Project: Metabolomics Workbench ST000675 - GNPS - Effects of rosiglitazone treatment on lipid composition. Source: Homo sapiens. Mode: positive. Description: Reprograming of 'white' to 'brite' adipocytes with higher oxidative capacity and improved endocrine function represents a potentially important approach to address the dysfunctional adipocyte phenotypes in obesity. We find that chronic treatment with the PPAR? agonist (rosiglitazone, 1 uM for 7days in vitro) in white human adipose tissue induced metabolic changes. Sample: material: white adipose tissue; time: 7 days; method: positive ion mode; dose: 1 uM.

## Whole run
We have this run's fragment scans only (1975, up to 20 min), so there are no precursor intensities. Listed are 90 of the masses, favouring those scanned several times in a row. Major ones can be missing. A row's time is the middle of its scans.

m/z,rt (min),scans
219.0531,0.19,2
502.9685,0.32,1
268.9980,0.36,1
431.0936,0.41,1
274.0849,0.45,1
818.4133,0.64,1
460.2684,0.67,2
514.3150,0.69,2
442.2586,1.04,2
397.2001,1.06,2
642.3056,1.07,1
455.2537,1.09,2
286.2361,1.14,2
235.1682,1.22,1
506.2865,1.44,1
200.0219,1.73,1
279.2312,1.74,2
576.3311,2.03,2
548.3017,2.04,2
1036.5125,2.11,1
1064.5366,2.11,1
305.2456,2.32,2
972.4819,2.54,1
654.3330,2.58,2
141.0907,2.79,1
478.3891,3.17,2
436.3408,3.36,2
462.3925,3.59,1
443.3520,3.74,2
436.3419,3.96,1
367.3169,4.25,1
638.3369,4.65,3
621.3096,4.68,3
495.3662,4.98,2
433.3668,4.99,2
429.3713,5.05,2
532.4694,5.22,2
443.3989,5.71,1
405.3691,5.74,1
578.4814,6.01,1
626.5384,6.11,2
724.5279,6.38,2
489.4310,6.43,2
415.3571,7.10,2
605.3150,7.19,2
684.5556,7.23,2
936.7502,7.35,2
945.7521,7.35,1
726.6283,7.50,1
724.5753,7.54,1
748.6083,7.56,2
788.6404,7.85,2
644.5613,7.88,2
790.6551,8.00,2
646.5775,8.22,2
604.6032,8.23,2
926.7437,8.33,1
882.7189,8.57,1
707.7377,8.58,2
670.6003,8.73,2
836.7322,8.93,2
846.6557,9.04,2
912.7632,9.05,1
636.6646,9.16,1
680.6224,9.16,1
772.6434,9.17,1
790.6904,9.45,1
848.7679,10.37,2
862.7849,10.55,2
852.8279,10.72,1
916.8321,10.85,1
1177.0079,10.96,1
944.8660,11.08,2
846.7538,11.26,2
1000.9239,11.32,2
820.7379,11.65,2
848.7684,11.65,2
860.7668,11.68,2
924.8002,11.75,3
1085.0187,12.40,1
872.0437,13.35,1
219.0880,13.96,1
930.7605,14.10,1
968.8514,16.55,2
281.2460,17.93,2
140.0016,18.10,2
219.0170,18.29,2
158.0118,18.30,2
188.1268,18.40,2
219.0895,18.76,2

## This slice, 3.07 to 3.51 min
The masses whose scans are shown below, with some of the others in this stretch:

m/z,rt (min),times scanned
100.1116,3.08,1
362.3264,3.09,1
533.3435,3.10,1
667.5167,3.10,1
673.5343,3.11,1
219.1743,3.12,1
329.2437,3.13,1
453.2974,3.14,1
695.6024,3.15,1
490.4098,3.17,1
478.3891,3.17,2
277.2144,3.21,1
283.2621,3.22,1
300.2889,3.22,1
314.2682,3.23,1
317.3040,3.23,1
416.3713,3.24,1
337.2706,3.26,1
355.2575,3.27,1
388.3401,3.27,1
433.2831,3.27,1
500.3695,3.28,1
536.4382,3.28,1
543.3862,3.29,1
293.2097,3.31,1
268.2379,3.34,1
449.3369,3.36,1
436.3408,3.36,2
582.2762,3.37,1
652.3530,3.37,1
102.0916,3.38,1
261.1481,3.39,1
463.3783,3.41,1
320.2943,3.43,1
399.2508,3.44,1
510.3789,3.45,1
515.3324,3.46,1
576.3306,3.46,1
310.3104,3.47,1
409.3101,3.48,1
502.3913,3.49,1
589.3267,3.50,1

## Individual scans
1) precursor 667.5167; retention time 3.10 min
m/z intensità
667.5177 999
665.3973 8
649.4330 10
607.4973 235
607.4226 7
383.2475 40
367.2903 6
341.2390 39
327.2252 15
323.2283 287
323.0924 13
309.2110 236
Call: Formula candidates: C36H77O6P2+, score 0.18. Neutral losses: C2H4O2 to 607.4973.

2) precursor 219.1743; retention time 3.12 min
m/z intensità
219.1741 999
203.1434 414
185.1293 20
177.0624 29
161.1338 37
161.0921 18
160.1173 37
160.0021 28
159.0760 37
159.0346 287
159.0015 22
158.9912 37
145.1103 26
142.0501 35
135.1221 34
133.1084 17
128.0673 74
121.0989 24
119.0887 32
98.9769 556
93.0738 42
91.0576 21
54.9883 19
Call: Tentative composition C15H23O+. This spectrum alone may not be enough to confirm it.

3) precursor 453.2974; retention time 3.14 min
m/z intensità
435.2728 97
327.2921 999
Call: Ion C22H46O7P+, likely [M+H]+ of C22H45O7P; structure open. This scan alone may not settle the call. (p = 0.78).
Chance of each structure for C22H45O7P [M+H]+: 11% CCCCCCCCCCCCCCCCC(=O)OCC(O)COP(=O)(OC)OC (in silico); 89% not listed
Fragment ions: 327.2921 C20H39O3+ (C2H7O4P lost)

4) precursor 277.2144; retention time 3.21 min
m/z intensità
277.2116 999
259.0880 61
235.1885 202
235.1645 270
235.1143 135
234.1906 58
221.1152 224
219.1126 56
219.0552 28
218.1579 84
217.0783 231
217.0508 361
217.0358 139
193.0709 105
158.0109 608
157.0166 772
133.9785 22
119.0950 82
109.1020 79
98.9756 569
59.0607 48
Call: By mass alone: 109.1020 C8H13+, 59.0607 C2H7N2+.

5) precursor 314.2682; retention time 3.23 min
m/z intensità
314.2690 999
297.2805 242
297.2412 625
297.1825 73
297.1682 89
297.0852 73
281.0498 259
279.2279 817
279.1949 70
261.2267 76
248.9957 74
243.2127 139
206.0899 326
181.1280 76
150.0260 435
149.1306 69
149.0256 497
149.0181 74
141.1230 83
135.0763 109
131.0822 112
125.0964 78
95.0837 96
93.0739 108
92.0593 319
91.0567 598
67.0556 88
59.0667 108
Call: Neutral losses: NH3 to 297.2412. By mass alone: 67.0556 C5H7+.

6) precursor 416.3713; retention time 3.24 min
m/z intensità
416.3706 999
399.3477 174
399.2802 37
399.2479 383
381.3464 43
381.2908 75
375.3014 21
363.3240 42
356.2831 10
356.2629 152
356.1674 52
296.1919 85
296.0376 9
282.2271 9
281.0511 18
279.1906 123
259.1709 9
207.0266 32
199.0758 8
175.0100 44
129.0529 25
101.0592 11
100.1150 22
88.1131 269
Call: Neutral losses: NH3 to 399.3477. By mass alone: 88.1131 C5H14N+.

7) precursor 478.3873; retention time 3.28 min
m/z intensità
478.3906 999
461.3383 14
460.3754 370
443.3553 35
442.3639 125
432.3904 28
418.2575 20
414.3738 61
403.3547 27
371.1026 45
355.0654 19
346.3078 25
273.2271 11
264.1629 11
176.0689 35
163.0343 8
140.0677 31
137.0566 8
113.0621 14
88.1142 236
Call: Tentative composition C29H52NO4+. (p = 0.73). Class: Steroids and steroid derivatives. This scan alone may not settle the call.
Fragment ions: 478.3906 C29H52NO4+ (precursor); 460.3754 C29H50NO3+ (H2O lost); 443.3553 C29H47O3+ (H2O + NH3 lost); 414.3738 C28H48NO+ (CH2O2 + H2O lost); 403.3547 C27H47O2+ (C2H5NO2 lost)

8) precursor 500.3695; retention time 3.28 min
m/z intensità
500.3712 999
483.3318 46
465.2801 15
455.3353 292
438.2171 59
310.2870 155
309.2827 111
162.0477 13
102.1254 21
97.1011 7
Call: Tentative composition C29H51NNaO4+. Another ion of the same compound would help confirm this. (p = 0.65)

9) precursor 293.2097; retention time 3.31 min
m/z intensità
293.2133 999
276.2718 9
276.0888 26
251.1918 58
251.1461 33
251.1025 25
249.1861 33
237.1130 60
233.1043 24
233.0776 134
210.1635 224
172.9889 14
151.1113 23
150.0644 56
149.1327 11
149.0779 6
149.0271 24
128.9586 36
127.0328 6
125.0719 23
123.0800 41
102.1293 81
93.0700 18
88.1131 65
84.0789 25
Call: By mass alone: 102.1293 C6H16N+, 93.0700 C7H9+, 88.1131 C5H14N+.

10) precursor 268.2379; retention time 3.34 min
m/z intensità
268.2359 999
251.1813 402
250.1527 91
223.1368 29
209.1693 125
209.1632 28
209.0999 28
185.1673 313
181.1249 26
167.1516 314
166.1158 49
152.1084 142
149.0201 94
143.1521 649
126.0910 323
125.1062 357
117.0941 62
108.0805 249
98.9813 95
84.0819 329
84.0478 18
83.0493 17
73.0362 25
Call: By mass alone: 152.1084 C9H14NO+, 84.0819 C5H10N+. Possible markers: 84.0819 (lysine or pipecolate immonium).

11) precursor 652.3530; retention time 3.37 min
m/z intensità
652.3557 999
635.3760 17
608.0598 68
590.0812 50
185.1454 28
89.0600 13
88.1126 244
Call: By mass alone: 89.0600 C4H9O2+, 88.1126 C5H14N+.

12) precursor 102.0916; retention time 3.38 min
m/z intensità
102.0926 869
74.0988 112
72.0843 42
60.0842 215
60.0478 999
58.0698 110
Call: Tentative composition C5H12NO+.

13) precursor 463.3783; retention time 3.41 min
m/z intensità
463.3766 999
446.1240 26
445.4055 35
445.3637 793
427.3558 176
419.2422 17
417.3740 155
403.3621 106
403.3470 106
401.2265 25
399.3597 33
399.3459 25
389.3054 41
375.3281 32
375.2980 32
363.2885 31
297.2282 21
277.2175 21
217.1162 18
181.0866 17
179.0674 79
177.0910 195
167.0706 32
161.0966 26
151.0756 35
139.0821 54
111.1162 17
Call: Neutral losses: 2 H2O to 427.3558, CH2O2 to 417.3740.

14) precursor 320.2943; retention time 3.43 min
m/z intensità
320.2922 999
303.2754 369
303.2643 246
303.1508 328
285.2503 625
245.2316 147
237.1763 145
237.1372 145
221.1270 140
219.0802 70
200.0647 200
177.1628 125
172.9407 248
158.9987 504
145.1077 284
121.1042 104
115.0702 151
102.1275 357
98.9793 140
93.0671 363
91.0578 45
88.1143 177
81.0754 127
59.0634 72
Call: By mass alone: 102.1275 C6H16N+.

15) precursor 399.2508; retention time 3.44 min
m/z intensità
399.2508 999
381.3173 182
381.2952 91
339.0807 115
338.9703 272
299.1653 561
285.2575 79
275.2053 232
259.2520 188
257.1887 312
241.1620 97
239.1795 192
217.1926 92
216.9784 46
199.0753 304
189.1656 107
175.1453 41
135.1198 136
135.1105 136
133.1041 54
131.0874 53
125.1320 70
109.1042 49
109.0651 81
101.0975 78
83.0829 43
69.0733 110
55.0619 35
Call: Tentative composition C18H40O7P+.

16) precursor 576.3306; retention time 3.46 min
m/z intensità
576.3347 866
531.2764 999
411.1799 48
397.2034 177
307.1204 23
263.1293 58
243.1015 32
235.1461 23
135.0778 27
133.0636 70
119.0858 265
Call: Formula candidates: C27H50N3O8S+, score 0.16. Neutral losses: C2H7N to 531.2764. By mass alone: 119.0858 C9H11+.

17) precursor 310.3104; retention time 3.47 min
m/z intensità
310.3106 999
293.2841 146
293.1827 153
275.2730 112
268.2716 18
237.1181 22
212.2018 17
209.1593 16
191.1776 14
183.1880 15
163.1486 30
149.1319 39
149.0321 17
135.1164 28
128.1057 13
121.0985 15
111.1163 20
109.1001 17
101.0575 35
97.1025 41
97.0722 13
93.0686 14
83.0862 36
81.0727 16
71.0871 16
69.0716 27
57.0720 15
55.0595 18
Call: Composition C20H40NO+; not identified further. (p = 0.90).
Fragment ions: 310.3106 C20H40NO+ (precursor); 293.2841 C20H37O+ (NH3 lost); 275.2730 C20H35+ (H2O + NH3 lost); 212.2018 C13H26NO+ (C7H14 lost); 163.1486 C12H19+; 149.1319 C11H17+; 135.1164 C10H15+; 111.1163 C8H15+ (C12H25NO lost); 109.1001 C8H13+; 97.1025 C7H13+; 83.0862 C6H11+

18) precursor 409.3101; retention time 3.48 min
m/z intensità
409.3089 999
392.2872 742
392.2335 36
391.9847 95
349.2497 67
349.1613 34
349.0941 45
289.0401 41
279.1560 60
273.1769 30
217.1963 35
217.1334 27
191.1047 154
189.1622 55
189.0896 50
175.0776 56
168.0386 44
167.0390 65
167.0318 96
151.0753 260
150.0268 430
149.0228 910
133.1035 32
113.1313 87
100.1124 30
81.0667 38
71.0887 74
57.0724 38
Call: Neutral losses: NH3 to 392.2872. By mass alone: 113.1313 C8H17+.

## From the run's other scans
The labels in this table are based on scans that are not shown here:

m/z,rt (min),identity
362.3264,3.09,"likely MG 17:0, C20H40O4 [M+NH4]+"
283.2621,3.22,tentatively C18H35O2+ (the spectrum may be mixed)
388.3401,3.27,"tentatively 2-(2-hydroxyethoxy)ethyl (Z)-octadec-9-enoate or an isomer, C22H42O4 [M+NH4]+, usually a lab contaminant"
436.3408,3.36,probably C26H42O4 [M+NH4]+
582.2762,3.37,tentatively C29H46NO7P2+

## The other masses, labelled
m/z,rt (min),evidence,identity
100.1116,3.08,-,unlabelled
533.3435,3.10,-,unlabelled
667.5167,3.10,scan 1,unlabelled
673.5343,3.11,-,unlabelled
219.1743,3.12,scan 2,tentatively C15H23O+
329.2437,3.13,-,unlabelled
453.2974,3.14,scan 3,probably C22H45O7P [M+H]+
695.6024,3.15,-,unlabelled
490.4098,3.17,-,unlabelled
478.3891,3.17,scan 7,tentatively C29H52NO4+
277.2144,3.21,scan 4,unlabelled
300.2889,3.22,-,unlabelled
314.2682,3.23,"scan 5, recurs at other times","unlabelled (perhaps background, or a peak's tail)"
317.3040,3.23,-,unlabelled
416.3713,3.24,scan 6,unlabelled
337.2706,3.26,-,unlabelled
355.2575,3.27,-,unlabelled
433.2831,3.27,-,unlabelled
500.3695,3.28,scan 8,tentatively C29H51NNaO4+
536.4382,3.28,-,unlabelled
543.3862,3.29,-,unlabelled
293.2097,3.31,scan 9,unlabelled
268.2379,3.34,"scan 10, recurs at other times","unlabelled (perhaps background, or a peak's tail)"
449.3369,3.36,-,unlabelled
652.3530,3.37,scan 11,unlabelled
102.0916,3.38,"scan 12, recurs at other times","tentatively C5H12NO+ (perhaps background, or a peak's tail)"
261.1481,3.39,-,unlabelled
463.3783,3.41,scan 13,unlabelled
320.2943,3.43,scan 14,unlabelled
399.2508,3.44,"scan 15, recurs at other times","tentatively C18H40O7P+ (perhaps background, or a peak's tail)"
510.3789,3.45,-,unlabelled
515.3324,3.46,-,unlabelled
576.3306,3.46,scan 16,unlabelled
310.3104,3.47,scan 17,C20H40NO+
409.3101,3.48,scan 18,unlabelled
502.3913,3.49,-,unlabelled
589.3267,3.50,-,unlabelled